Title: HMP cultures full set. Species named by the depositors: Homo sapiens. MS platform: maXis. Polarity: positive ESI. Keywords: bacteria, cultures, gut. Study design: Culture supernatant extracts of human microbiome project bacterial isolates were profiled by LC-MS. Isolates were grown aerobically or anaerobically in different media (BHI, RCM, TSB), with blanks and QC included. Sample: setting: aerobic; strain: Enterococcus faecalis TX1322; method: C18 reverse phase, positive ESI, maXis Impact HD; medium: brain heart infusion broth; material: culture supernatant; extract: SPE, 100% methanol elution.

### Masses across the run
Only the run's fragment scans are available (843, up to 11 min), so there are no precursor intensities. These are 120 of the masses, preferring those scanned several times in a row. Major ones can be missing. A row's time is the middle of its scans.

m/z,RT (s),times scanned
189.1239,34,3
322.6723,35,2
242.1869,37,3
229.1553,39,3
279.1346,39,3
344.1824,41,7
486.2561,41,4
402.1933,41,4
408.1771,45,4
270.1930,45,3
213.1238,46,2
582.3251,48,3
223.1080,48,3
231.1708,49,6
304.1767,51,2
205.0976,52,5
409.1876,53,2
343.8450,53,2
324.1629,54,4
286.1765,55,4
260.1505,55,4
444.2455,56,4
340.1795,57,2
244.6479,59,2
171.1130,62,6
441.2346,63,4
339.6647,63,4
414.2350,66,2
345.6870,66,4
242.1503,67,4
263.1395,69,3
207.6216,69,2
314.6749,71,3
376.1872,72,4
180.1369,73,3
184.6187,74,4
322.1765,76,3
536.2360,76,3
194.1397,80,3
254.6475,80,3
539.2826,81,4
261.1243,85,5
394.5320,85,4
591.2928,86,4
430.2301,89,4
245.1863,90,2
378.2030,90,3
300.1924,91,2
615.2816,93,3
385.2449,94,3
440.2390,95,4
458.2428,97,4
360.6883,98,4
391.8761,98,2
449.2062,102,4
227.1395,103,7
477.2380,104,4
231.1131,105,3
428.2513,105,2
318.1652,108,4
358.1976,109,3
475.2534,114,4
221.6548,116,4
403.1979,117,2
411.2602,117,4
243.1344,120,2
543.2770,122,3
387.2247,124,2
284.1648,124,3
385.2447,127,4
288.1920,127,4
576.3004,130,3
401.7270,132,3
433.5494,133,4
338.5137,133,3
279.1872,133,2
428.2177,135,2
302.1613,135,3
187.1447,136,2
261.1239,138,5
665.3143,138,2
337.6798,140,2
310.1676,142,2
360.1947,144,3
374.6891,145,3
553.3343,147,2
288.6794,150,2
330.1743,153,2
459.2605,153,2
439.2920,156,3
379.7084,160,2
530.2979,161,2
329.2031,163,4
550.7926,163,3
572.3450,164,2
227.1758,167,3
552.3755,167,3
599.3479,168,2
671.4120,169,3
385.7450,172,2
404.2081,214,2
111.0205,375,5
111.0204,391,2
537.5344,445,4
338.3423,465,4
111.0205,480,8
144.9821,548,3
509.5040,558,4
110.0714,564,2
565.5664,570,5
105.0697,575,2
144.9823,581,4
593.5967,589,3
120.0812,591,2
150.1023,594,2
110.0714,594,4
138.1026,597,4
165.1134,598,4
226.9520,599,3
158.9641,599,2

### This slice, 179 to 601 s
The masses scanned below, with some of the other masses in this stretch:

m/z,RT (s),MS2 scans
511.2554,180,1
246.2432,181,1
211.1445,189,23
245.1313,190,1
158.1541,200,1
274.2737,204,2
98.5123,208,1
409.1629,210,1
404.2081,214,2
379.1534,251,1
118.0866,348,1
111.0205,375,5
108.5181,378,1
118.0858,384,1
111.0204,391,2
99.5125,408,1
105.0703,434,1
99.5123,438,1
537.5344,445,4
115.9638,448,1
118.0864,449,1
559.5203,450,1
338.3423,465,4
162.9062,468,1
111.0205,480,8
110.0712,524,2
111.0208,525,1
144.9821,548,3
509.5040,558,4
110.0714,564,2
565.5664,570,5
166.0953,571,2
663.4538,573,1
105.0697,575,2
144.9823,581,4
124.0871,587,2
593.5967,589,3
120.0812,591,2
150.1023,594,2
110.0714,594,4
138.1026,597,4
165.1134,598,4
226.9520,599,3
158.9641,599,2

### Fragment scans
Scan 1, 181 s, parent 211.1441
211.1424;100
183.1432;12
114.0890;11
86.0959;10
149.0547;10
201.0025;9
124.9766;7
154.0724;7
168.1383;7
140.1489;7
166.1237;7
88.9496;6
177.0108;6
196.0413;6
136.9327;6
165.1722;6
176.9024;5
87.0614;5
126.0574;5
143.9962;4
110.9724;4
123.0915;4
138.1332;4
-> Ion C11H19N2O2+, likely [M+H]+ of C11H18N2O2; structure open.

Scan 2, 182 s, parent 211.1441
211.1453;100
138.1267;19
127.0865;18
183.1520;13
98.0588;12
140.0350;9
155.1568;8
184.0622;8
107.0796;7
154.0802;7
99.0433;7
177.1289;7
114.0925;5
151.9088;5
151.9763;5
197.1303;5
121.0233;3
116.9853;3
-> Tentatively Cyclo(proline-leucine), CC(C)CC1NC(=O)C2CCCN2C1=O or a related isomer (C11H18N2O2, [M+H]+).

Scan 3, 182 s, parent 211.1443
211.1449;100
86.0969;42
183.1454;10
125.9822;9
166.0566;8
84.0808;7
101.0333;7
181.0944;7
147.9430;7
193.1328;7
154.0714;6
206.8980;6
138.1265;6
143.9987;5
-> Ion C11H19N2O2+, likely [M+H]+ of C11H18N2O2; structure open. Class: Carboxylic acids and derivatives.
Chance of each structure for C11H18N2O2 [M+H]+:
0.08 Cyclo(proline-leucine), CC(C)CC1NC(=O)C2CCCN2C1=O
0.03 NCCCCCNCC(=O)c1ccco1 (in silico)
0.89 something else
Annotated peaks:
84.0808 C5H10N+
86.0969 C5H12N+
101.0333 C3H5N2O2+
138.1265 C9H16N+
193.1328 C11H17N2O+
211.1449 C11H19N2O2+ precursor

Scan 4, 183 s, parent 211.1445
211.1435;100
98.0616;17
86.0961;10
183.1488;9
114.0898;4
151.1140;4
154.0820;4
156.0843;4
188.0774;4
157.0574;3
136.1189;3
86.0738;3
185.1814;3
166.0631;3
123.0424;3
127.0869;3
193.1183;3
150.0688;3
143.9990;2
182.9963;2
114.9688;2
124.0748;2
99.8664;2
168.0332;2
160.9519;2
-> Ion C11H19N2O2+, likely [M+H]+ of C11H18N2O2; structure open.

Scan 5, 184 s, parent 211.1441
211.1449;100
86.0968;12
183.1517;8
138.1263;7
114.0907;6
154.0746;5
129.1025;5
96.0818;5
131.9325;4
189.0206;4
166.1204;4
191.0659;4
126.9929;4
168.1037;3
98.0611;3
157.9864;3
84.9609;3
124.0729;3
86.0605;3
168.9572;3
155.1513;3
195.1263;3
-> Tentatively Cyclo(proline-leucine), CC(C)CC1NC(=O)C2CCCN2C1=O or a related isomer (C11H18N2O2, [M+H]+).

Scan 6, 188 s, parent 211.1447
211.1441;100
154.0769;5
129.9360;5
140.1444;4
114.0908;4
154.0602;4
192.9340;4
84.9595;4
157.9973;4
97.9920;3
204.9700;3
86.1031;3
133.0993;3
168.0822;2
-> Composition C11H19N2O2+; not identified further. A better scan would help confirm this.

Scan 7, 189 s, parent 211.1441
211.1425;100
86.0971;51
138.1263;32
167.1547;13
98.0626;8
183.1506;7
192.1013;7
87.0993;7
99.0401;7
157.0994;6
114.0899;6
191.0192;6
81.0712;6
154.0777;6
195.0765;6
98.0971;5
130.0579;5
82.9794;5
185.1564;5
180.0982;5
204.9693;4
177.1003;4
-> Ion C11H19N2O2+, likely [M+H]+ of C11H18N2O2; structure open. Class: Carboxylic acids and derivatives.
Chance of each structure for C11H18N2O2 [M+H]+:
0.34 Cyclo(proline-leucine), CC(C)CC1NC(=O)C2CCCN2C1=O
0.04 CCCCC1NC(=O)C2CCCN2C1=O
0.62 something else
Annotated peaks:
86.0971 C5H12N+
98.0971 C6H12N+
114.0899 C6H12NO+
138.1263 C9H16N+
167.1547 C10H19N2+
211.1425 C11H19N2O2+ precursor

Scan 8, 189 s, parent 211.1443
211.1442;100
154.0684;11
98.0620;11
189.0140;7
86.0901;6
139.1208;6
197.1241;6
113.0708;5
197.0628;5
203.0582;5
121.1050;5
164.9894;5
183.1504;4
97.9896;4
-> Best ion formula, uncertain: C11H19N2O2+.

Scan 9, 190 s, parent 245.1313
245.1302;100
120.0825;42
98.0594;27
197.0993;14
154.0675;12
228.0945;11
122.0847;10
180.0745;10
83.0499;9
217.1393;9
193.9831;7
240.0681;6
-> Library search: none. No formula scored well. Losses from the precursor: C3H9NO2 to 154.0675. Small ions: 83.0499 C5H7O+.

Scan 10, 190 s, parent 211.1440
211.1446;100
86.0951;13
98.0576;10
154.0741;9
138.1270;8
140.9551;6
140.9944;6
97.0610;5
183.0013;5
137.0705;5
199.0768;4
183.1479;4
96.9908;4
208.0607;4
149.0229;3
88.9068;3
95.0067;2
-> Tentatively Cyclo(proline-leucine), CC(C)CC1NC(=O)C2CCCN2C1=O or a related isomer (C11H18N2O2, [M+H]+).

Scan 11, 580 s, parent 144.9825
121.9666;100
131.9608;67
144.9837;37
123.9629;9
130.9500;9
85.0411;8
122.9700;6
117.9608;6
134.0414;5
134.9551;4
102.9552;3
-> Likely inorganic or metal-containing ion.

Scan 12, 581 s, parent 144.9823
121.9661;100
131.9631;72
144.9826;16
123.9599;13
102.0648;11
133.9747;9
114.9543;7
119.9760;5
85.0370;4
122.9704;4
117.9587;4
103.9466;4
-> Likely inorganic or metal-containing ion.

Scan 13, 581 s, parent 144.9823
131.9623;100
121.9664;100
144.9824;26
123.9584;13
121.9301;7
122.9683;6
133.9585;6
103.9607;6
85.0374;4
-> Likely inorganic or metal-containing ion.

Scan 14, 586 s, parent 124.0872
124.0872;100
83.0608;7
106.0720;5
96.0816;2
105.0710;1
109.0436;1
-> Composition C6H10N3+; not identified further.

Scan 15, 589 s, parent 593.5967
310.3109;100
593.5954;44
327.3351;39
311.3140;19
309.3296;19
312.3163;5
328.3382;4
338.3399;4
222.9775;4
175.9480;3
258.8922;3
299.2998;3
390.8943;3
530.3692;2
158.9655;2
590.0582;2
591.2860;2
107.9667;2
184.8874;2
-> Tentatively CCCCCCCCCCCCCCCCCC(=O)NCCNC(=O)CCCCCCCCCCCCCCCCC or a related isomer (C38H76N2O2, [M+H]+). Class: Fatty Acyls. A better scan would help confirm this.
Annotated peaks:
310.3109 C20H40NO+
327.3351 C20H43N2O+
593.5954 C38H77N2O2+ precursor

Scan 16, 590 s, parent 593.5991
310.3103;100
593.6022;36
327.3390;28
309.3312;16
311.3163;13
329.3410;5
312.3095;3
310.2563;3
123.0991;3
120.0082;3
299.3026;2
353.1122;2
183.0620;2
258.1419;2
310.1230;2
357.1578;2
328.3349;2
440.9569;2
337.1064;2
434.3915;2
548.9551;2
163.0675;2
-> Tentatively CCCCCCCCCCCCCCCCCC(=O)NCCNC(=O)CCCCCCCCCCCCCCCCC or a related isomer (C38H76N2O2, [M+H]+). Class: Fatty Acyls. A better scan would help confirm this.
Annotated peaks:
310.3103 C20H40NO+
593.6022 C38H77N2O2+ precursor

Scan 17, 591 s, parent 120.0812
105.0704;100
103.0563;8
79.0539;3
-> Composition C8H10N+; not identified further.

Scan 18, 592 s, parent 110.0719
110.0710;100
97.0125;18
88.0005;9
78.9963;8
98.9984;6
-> Composition C5H8N3+; not identified further. A better scan would help confirm this.

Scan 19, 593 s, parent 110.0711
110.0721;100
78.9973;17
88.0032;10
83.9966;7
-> Ion C5H8N3+, likely [M+H]+ of C5H7N3; structure open.

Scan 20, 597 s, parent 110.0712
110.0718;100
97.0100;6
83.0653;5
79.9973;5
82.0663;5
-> Ion C5H8N3+, likely [M+H]+ of C5H7N3; structure open.

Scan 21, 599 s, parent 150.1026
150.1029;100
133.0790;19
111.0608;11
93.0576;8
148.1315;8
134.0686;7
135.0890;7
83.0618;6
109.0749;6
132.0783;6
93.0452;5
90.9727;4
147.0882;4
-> Best ion formula, uncertain: C8H12N3+.

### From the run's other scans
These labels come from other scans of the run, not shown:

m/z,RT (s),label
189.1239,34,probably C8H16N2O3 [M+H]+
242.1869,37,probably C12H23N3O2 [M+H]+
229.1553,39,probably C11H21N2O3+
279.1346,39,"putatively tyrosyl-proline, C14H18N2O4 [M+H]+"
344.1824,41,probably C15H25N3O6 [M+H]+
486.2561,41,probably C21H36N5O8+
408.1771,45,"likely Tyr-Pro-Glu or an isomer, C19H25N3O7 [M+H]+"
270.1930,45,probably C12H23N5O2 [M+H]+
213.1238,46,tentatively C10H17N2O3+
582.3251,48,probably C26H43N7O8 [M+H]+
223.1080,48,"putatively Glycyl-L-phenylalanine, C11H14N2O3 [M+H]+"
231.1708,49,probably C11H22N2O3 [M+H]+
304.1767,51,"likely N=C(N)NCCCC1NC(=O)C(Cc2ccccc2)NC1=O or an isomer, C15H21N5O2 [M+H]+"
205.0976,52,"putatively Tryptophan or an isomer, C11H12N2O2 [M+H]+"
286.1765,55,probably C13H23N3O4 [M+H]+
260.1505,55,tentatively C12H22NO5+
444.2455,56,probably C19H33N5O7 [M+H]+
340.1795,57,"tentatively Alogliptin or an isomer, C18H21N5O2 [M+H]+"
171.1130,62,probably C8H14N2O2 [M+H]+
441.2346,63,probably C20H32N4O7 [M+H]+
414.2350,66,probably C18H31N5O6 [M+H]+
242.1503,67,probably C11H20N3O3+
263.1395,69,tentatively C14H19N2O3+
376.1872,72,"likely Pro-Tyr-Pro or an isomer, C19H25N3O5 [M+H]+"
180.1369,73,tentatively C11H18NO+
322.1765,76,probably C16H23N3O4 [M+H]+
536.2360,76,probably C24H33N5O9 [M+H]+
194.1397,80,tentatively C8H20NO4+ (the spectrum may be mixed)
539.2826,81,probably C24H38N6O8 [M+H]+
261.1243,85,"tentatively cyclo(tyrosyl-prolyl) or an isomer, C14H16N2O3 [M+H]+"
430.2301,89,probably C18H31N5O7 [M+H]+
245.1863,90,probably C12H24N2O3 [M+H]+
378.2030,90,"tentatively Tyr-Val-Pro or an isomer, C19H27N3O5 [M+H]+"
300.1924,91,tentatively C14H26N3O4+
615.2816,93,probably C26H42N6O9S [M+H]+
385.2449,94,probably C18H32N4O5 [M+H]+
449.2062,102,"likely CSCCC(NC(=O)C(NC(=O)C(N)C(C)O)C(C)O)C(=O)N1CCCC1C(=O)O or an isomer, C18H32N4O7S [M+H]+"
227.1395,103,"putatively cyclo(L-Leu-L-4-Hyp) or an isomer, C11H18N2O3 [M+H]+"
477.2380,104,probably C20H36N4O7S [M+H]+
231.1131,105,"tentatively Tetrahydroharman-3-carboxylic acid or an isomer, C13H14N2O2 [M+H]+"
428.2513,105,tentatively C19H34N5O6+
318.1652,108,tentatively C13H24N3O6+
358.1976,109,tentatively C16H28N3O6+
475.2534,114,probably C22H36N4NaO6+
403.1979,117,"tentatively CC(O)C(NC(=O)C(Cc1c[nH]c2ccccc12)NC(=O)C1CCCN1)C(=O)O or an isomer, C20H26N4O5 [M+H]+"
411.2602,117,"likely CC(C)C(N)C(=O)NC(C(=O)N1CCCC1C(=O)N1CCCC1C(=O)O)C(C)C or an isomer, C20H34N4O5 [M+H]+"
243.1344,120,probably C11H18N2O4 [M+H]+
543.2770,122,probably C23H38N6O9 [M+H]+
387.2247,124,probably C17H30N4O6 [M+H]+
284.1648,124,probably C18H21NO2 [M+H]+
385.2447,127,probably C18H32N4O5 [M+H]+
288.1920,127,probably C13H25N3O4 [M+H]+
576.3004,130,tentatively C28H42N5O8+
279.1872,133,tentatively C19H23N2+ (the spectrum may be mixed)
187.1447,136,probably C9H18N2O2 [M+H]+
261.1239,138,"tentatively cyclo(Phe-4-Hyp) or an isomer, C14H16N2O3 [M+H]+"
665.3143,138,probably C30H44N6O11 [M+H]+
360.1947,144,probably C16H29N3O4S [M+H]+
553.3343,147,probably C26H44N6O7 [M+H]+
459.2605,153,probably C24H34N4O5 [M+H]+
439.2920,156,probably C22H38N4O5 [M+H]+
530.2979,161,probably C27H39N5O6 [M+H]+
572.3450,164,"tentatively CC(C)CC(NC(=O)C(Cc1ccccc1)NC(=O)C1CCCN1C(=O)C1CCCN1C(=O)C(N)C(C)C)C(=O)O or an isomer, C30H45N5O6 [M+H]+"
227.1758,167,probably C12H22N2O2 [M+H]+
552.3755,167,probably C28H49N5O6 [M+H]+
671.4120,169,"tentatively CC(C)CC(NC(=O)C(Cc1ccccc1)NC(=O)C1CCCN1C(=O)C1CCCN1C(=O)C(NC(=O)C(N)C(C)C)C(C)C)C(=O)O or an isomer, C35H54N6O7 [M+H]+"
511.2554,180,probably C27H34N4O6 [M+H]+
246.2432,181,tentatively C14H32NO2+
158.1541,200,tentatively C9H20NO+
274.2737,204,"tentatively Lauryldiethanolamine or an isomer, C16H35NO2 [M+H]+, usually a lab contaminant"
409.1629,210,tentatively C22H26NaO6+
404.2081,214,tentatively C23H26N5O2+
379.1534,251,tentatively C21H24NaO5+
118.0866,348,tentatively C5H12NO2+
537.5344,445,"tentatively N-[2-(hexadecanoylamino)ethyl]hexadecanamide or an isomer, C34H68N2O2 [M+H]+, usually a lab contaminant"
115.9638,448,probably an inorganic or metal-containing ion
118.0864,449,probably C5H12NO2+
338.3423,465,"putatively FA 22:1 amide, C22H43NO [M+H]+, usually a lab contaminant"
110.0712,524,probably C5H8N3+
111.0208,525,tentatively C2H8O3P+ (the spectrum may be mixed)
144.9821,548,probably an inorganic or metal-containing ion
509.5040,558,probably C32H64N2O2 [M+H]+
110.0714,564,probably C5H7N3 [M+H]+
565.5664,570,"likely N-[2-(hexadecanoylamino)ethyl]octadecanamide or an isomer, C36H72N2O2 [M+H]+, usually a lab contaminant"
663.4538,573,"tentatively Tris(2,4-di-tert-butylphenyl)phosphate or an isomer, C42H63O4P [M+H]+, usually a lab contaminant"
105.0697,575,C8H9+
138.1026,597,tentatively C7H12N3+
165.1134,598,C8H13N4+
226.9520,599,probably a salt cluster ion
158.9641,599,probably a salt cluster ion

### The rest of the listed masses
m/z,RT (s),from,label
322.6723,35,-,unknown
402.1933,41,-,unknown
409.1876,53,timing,probably [2M+H]+ of the molecule that gives 205.0976 (putatively Tryptophan or an isomer)
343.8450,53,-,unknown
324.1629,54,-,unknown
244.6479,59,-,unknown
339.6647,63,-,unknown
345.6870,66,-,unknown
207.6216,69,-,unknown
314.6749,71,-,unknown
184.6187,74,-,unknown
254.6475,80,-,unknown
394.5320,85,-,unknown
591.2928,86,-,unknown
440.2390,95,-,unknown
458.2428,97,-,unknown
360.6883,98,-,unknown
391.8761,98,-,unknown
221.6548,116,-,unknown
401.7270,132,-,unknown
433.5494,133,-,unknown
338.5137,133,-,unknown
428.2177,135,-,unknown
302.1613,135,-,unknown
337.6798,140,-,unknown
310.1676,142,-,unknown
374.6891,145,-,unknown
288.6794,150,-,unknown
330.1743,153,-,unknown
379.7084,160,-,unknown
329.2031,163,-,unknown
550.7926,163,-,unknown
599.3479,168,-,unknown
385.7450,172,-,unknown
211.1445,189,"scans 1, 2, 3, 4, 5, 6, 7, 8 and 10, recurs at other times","tentatively Cyclo(proline-leucine) or an isomer, C11H18N2O2 [M+H]+ (perhaps background, or a peak's tail)"
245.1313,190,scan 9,unknown
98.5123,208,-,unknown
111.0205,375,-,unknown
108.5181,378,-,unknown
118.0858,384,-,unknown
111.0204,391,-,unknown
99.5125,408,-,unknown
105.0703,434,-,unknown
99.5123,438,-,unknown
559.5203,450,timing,"probably [M+Na]+ of the molecule that gives 537.5344 (tentatively N-[2-(hexadecanoylamino)ethyl]hexadecanamide or an isomer), usually a lab contaminant"
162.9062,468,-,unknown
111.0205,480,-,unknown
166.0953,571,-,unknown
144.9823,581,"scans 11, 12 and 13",probably an inorganic or metal-containing ion
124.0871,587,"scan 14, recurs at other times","probably C6H10N3+ (perhaps background, or a peak's tail)"
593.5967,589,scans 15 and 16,"tentatively CCCCCCCCCCCCCCCCCC(=O)NCCNC(=O)CCCCCCCCCCCCCCCCC or an isomer, C38H76N2O2 [M+H]+, usually a lab contaminant"
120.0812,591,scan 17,probably C8H10N+
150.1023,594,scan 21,tentatively C8H12N3+
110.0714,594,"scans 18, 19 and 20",probably C5H7N3 [M+H]+

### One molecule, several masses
- At 52 s, 2 masses probably come from one molecule, putatively Tryptophan or an isomer (C11H12N2O2): 205.0976 [M+H]+ and 409.1876 [2M+H]+.
- At 445 s, 2 masses probably come from one molecule, tentatively N-[2-(hexadecanoylamino)ethyl]hexadecanamide or an isomer (C34H68N2O2), usually a lab contaminant: 537.5344 [M+H]+ and 559.5203 [M+Na]+.